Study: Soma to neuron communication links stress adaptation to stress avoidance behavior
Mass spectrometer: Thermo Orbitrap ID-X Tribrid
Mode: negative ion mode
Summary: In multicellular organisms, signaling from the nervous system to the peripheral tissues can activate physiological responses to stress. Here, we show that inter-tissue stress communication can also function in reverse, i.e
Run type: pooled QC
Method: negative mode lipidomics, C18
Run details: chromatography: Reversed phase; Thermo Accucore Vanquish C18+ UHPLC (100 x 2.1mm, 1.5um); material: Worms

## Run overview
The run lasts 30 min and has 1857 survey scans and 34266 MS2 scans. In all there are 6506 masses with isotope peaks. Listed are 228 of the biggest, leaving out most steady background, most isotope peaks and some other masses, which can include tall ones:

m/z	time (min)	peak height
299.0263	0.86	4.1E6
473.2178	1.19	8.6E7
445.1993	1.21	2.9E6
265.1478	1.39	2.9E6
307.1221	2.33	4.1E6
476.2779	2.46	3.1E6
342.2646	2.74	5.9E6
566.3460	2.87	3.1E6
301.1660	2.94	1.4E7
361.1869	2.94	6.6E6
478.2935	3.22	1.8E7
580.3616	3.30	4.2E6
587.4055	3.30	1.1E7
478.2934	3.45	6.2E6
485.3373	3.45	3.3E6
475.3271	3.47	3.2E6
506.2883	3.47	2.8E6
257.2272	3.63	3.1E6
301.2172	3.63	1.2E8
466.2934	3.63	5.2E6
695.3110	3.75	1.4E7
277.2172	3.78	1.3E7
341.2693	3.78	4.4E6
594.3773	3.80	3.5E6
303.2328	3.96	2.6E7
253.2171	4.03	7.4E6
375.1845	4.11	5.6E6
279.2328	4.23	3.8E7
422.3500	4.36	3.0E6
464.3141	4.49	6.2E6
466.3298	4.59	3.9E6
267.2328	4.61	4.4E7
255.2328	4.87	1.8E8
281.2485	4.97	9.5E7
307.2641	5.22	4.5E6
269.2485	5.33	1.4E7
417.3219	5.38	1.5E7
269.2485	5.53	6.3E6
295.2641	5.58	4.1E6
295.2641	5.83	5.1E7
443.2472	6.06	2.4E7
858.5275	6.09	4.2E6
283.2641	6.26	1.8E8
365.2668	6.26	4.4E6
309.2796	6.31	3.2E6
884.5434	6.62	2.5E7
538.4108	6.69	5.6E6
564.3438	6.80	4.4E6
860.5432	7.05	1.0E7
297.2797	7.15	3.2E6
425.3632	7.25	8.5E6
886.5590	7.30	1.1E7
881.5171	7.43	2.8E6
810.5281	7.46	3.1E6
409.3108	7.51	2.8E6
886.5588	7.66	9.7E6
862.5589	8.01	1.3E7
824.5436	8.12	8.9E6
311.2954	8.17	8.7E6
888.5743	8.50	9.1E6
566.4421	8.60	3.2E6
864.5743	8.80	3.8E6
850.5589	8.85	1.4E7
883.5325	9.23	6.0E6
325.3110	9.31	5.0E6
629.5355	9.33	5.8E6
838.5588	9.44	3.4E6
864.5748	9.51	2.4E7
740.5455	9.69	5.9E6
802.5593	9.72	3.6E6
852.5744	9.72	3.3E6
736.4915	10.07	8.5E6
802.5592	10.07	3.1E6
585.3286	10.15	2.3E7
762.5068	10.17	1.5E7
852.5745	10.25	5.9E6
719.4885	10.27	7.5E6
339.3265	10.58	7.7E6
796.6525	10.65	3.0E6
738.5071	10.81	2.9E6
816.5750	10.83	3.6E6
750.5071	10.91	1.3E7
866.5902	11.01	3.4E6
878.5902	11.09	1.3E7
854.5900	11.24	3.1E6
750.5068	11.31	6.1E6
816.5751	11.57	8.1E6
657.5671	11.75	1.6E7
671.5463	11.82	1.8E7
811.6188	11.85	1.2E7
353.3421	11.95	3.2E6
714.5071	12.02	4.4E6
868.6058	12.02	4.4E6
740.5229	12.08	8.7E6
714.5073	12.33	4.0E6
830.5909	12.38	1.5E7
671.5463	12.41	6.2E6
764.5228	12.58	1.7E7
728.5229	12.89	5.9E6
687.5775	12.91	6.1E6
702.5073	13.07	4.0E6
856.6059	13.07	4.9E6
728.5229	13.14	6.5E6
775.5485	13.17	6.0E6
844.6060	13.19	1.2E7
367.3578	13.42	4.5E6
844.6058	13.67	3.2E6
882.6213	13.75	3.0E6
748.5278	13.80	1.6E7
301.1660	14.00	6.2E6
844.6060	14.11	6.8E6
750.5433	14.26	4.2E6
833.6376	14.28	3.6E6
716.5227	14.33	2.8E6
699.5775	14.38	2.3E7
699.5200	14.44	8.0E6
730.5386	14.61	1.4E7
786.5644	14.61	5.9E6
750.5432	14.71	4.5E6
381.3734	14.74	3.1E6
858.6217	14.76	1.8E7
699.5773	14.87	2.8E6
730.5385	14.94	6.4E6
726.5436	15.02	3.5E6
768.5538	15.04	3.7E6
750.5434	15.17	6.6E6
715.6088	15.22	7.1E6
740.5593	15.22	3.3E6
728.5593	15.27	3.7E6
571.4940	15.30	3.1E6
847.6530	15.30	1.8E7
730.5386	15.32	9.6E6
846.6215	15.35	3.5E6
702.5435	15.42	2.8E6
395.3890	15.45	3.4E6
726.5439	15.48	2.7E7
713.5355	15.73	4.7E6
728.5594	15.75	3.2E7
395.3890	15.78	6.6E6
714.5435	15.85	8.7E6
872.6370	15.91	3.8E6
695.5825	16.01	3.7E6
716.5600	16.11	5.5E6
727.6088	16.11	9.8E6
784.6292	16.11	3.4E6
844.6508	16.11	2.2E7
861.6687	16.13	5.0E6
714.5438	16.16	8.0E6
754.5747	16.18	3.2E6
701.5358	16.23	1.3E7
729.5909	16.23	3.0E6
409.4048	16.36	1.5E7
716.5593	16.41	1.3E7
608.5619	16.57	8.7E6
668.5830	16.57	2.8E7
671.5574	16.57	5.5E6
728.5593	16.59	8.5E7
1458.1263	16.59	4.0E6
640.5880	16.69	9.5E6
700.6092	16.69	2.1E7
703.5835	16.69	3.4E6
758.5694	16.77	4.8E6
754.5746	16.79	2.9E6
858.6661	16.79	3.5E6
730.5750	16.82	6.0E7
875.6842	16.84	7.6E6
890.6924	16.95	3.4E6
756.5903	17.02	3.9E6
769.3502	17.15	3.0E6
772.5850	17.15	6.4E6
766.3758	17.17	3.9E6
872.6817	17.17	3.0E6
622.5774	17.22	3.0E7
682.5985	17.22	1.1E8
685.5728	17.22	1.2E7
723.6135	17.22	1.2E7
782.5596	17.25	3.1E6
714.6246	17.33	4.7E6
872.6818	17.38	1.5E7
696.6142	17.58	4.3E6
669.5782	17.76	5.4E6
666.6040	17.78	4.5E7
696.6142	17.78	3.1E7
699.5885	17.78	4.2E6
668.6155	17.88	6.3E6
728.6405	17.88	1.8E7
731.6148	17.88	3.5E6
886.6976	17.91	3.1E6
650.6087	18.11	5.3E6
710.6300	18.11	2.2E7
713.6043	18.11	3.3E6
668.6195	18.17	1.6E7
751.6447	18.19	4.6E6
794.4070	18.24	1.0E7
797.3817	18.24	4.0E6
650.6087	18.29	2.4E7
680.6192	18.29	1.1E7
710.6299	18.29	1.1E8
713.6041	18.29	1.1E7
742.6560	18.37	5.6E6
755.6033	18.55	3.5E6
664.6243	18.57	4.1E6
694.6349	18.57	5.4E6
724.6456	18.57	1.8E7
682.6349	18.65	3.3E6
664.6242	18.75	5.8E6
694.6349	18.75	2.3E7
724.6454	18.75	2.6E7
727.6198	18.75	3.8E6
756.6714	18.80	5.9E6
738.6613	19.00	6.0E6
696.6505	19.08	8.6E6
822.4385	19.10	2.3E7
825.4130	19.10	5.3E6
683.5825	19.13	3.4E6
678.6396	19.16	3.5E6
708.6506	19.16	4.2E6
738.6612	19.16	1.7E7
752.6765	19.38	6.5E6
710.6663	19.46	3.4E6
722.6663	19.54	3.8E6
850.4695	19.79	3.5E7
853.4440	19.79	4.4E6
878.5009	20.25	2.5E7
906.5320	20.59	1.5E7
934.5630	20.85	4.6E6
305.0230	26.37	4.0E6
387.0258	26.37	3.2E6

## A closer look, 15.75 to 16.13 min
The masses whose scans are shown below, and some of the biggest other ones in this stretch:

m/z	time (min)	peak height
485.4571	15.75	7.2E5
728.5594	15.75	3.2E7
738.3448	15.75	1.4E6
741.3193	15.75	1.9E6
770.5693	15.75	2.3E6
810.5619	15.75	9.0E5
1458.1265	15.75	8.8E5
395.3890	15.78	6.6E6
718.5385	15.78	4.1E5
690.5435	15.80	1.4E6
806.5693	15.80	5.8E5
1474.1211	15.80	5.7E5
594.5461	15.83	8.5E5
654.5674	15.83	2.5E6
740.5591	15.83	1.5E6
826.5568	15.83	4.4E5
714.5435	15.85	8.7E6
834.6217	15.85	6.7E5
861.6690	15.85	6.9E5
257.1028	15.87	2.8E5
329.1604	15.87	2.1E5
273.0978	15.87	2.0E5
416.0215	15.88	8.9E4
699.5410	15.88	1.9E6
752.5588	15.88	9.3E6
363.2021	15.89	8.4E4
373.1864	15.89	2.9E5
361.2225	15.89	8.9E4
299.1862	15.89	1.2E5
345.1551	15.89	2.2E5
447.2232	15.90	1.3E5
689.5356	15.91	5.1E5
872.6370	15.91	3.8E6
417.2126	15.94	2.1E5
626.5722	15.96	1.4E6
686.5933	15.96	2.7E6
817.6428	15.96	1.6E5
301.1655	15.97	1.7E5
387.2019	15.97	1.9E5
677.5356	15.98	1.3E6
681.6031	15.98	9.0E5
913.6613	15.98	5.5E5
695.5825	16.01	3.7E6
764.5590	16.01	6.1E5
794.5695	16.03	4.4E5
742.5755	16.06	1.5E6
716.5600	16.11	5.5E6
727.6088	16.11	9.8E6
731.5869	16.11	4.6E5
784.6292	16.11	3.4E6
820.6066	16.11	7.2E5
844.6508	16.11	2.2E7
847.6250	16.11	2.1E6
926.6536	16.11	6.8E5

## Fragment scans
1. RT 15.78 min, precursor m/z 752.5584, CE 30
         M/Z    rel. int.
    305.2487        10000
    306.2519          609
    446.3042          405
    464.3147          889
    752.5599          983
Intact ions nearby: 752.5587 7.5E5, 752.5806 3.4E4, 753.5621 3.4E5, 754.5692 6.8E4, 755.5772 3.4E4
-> Likely formula C43H80NO7P ([M-H]-, ion C43H79NO7P-). (p = 0.99). Class: Glycerophospholipids.
Fragment ions:
  305.2487 C20H33O2-
  446.3042 C23H45NO5P-
  464.3147 C23H47NO6P-
  752.5599 C43H79NO7P- (precursor)

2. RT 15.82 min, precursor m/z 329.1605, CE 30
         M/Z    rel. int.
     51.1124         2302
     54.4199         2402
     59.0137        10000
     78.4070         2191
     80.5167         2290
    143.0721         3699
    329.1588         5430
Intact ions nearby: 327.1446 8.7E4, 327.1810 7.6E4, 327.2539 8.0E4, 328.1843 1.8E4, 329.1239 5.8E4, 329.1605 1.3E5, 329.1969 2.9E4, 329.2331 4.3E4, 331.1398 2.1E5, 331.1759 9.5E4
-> Ion formula probably C16H25O7-. This scan alone may not settle the call. (p = 0.89).
Fragment ions:
  59.0137 C2H3O2-
  143.0721 C7H11O3- (loss of C9H14O4)
  329.1588 C16H25O7- (precursor)

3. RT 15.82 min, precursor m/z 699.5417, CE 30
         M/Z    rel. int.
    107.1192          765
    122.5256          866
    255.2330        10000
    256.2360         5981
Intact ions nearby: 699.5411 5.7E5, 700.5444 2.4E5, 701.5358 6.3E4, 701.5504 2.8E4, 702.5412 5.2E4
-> Ion formula probably C40H75O9-. This scan alone may not settle the call. (p = 0.85).
Fragment ions:
  255.2330 C16H31O2-

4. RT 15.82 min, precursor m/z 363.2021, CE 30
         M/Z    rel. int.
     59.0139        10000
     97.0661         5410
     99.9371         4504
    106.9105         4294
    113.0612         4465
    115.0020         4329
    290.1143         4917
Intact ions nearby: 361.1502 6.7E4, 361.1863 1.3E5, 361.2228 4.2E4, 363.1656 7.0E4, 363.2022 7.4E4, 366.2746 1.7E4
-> Composition C17H31O8-; not identified further. This scan alone may not settle the call. (p = 0.94).
Fragment ions:
  59.0139 C2H3O2-
  97.0661 C6H9O-
  113.0612 C6H9O2-

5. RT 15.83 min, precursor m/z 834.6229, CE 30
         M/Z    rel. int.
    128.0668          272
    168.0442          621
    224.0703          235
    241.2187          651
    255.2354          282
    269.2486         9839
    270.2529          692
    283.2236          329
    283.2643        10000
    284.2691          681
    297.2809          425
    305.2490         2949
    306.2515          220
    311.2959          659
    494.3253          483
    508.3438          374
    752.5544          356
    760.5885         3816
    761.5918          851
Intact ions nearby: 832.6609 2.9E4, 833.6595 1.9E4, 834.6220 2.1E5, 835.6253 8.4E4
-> [M+CH3COO]- of PC 17:0_18:0, C43H86NO8P (rule-based lipid annotation).
Fragment ions:
  269.2486 C17H33O2-
  283.2643 C18H35O2-
  305.2490 C20H33O2-
  311.2959 C20H39O2-
  494.3253 C24H49NO7P-

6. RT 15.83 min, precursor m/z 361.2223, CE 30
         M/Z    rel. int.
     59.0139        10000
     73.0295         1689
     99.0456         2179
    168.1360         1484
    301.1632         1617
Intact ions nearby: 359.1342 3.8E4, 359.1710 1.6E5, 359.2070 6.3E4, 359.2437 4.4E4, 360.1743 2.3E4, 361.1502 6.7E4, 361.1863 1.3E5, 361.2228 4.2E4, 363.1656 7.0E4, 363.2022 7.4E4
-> Ion formula probably C18H33O7-. (p = 0.85) The spectrum may be mixed.
Chance of each structure for C18H34O7 [M-H]-:
  0.09 bhas#20, CC(CCCCCCCC(O)CC(=O)O)OC1OC(C)C(O)CC1O
  0.04 bhos#20, CC1OC(OCCCCCCCCCC(O)CC(=O)O)C(O)CC1O
  0.87 something else
Fragment ions:
  59.0139 C2H3O2-
  73.0295 C3H5O2-
  99.0456 C5H7O2-

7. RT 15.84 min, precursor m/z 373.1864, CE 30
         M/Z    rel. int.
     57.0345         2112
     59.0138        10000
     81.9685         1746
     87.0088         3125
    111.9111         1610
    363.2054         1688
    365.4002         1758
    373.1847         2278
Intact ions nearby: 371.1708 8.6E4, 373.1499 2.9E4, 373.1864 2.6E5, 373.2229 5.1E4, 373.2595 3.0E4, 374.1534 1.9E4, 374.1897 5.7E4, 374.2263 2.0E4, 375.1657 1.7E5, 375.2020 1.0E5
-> Composition C18H29O8-; not identified further. (p = 0.98).
Fragment ions:
  57.0345 C3H5O-
  59.0138 C2H3O2-
  87.0088 C3H3O3-
  373.1847 C18H29O8- (precursor)

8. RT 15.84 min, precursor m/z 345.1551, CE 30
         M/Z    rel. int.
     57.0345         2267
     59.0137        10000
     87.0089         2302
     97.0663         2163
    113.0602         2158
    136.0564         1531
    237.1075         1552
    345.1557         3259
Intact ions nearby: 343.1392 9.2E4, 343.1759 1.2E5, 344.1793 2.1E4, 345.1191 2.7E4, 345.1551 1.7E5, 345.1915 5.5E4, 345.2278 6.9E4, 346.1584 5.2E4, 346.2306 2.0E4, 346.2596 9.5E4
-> Composition C16H25O8-; not identified further. (p = 0.97).
Fragment ions:
  57.0345 C3H5O-
  59.0137 C2H3O2-
  87.0089 C3H3O3-
  97.0663 C6H9O-
  113.0602 C6H9O2-
  345.1557 C16H25O8- (precursor)

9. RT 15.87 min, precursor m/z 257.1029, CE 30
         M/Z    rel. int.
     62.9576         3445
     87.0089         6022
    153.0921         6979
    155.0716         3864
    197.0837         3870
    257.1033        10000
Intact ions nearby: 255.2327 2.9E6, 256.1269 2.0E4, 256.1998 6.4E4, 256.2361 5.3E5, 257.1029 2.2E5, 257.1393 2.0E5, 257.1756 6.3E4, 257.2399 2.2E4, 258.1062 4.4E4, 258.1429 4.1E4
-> Composition C12H17O6-; not identified further. (p = 0.91).
Fragment ions:
  87.0089 C3H3O3- (loss of C9H14O3)
  153.0921 C9H13O2- (loss of C3H4O4)
  155.0716 C8H11O3- (loss of C4H6O3)
  257.1033 C12H17O6- (precursor)

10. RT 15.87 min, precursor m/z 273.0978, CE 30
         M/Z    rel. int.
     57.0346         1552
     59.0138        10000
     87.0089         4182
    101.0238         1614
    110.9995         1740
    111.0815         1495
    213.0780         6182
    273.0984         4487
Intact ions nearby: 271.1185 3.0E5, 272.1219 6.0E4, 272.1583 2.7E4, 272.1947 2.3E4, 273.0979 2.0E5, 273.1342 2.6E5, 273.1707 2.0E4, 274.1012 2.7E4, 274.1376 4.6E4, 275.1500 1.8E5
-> Composition C12H17O7-; not identified further. (p = 0.99).
Fragment ions:
  57.0346 C3H5O-
  59.0138 C2H3O2-
  87.0089 C3H3O3- (loss of C9H14O4)
  101.0238 C4H5O3- (loss of C8H12O4)
  111.0815 C7H11O- (loss of C5H6O6)
  273.0984 C12H17O7- (precursor)

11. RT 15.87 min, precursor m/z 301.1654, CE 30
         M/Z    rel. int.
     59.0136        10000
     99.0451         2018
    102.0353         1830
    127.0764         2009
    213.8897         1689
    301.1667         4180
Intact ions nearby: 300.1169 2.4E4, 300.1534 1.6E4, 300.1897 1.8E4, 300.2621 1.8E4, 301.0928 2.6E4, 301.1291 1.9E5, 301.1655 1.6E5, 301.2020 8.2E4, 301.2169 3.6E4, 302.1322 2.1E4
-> Composition C15H25O6-; not identified further. (p = 0.93).
Fragment ions:
  59.0136 C2H3O2-
  99.0451 C5H7O2-
  127.0764 C7H11O2- (loss of C8H14O4)
  301.1667 C15H25O6- (precursor)

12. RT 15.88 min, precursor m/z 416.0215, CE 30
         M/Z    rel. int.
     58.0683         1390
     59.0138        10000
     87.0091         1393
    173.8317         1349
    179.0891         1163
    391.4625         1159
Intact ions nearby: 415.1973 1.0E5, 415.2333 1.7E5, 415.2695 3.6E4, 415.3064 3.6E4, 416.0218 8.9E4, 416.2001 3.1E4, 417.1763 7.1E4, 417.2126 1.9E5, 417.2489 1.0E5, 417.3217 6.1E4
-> Tentative formulas, best first: C13H10N3O13-, score 0.11. The spectrum may be mixed.

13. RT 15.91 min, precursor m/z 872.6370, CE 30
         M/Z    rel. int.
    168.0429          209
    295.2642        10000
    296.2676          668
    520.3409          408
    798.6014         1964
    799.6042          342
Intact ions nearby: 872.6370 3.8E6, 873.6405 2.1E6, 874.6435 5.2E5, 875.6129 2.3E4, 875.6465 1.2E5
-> The fragments point to phosphatidylcholine: PC 19:1_19:1, C46H88NO8P, [M+CH3COO]-.
Fragment ions:
  295.2642 C19H35O2-
  520.3409 C26H51NO7P-
  798.6014 C45H85NO8P- (loss of C3H6O2)

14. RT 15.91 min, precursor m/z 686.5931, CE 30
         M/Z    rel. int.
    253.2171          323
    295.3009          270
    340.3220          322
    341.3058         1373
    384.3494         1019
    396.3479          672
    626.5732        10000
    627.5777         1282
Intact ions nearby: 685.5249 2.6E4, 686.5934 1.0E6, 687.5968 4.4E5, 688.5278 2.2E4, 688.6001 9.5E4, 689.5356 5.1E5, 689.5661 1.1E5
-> Composition C40H80NO7-; not identified further. (p = 1.00). Class: Sphingolipids.
Fragment ions:
  341.3058 C21H41O3-
  396.3479 C24H46NO3-
  626.5732 C38H76NO5- (loss of C2H4O2)

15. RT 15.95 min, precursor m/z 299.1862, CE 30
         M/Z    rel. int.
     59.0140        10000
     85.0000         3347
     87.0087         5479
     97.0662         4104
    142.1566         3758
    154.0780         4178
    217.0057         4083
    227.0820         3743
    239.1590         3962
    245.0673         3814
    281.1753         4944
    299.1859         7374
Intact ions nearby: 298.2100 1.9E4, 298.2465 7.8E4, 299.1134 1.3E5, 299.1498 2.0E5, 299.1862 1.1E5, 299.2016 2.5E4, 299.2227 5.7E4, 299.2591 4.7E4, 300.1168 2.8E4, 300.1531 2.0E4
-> Ion formula probably C16H27O5-. (p = 0.74) The spectrum may be mixed.
Fragment ions:
  59.0140 C2H3O2-
  87.0087 C3H3O3-
  97.0662 C6H9O-
  154.0780 C12H10-•
  281.1753 C16H25O4- (loss of H2O)
  299.1859 C16H27O5- (precursor)

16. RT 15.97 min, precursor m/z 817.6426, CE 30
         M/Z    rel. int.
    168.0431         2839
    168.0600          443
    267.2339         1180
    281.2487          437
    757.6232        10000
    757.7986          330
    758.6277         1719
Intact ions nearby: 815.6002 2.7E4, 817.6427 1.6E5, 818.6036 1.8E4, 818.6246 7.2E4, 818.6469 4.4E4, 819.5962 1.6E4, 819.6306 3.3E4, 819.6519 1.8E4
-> Fragments are those of a sphingomyelin. Mass fits SM 39:1;O2, C44H89N2O6P, as [M+HCOO]-.
Fragment ions:
  168.0431 C4H11NO4P-
  267.2339 C17H31O2-
  281.2487 C18H33O2-
  757.6232 C43H86N2O6P- (loss of C2H4O2)

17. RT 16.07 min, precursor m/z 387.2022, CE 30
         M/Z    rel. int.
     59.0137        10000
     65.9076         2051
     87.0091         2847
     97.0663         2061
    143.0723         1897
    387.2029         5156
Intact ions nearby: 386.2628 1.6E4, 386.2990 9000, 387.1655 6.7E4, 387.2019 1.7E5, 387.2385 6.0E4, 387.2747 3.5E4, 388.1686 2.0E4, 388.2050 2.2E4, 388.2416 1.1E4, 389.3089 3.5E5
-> Ion formula probably C19H31O8-. (p = 0.84).
Fragment ions:
  59.0137 C2H3O2-
  87.0091 C3H3O3-
  97.0663 C6H9O-
  143.0723 C7H11O3-
  387.2029 C19H31O8- (precursor)

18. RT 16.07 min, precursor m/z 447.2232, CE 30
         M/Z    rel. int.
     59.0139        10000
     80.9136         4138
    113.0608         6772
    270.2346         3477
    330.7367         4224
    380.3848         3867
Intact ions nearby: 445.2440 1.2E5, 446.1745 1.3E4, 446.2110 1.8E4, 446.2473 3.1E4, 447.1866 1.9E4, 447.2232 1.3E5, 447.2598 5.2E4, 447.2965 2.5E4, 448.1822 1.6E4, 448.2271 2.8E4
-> Ion formula probably C21H35O10-. (p = 0.67).
Fragment ions:
  59.0139 C2H3O2-
  113.0608 C6H9O2-

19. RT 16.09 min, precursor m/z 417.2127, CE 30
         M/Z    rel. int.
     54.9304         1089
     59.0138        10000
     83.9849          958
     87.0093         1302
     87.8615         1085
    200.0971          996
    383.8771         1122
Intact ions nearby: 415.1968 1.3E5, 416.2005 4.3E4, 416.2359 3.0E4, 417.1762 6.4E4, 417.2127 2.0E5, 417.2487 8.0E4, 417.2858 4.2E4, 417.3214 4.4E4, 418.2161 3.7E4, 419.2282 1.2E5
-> Ion formula probably C20H33O9-. This scan alone may not settle the call. (p = 0.88) The spectrum may be mixed.
Fragment ions:
  59.0138 C2H3O2-
  87.0093 C3H3O3-

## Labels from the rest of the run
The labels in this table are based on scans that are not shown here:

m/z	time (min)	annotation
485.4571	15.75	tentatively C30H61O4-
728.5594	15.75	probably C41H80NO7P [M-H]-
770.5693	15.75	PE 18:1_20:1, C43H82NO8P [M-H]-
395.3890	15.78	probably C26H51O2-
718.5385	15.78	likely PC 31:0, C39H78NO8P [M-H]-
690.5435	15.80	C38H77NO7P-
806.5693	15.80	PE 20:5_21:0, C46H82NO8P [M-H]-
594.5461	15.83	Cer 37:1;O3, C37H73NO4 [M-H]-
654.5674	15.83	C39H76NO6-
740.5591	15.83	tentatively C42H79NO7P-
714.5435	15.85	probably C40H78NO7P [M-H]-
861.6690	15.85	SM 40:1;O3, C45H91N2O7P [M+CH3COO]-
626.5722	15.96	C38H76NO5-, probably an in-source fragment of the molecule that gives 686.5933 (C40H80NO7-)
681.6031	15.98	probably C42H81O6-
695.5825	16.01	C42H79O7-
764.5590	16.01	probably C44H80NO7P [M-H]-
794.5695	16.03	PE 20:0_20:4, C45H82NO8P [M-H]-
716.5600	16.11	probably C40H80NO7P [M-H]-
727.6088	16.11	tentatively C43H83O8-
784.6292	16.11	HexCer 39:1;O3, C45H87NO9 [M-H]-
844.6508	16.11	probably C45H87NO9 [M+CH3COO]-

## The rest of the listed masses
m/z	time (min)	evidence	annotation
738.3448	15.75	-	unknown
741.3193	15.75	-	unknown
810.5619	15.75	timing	probably [M-H+CH3COONa]- of the molecule that gives 728.5594 (C41H80NO7P)
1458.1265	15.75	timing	probably [2M-H]- of the molecule that gives 728.5594 (C41H80NO7P)
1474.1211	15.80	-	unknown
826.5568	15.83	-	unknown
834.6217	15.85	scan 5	PC 17:0_18:0, C43H86NO8P [M+CH3COO]-
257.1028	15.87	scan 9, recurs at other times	C12H17O6- (perhaps background, or a peak's tail)
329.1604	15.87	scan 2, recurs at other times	tentatively C16H25O7- (perhaps background, or a peak's tail)
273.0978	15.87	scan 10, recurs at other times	C12H17O7- (perhaps background, or a peak's tail)
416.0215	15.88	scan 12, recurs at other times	unknown (perhaps background, or a peak's tail)
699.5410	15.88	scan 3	tentatively C40H75O9-
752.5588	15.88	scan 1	probably C43H80NO7P [M-H]-
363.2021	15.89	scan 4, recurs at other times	probably C17H31O8- (perhaps background, or a peak's tail)
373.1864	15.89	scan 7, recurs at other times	C18H29O8- (perhaps background, or a peak's tail)
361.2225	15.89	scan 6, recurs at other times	tentatively C18H33O7- (the spectrum may be mixed) (perhaps background, or a peak's tail)
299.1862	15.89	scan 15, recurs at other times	tentatively C16H27O5- (the spectrum may be mixed) (perhaps background, or a peak's tail)
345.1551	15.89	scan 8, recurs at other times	C16H25O8- (perhaps background, or a peak's tail)
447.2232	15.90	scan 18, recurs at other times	tentatively C21H35O10- (perhaps background, or a peak's tail)
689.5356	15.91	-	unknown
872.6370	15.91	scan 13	PC 19:1_19:1, C46H88NO8P [M+CH3COO]-
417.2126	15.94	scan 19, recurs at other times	tentatively C20H33O9- (the spectrum may be mixed) (perhaps background, or a peak's tail)
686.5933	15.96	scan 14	C40H80NO7-
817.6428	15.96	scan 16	SM 39:1;O2, C44H89N2O6P [M+HCOO]-
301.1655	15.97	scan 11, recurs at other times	C15H25O6- (perhaps background, or a peak's tail)
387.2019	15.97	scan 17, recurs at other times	tentatively C19H31O8- (perhaps background, or a peak's tail)
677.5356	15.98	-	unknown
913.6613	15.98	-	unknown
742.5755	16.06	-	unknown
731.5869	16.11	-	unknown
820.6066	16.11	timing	probably [M+Cl]- of the molecule that gives 784.6292 (HexCer 39:1;O3)
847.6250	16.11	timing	probably [M+NO3]- of the molecule that gives 784.6292 (HexCer 39:1;O3)
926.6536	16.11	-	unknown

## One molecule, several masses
- At 15.75 min, 3 masses probably come from one molecule, C41H80NO7P: 728.5594 [M-H]-, 810.5619 [M-H+CH3COONa]- and 1458.1265 [2M-H]-.
- At 16.11 min, 3 masses probably come from one molecule, HexCer 39:1;O3 (C45H87NO9): 784.6292 [M-H]-, 820.6066 [M+Cl]- and 847.6250 [M+NO3]-.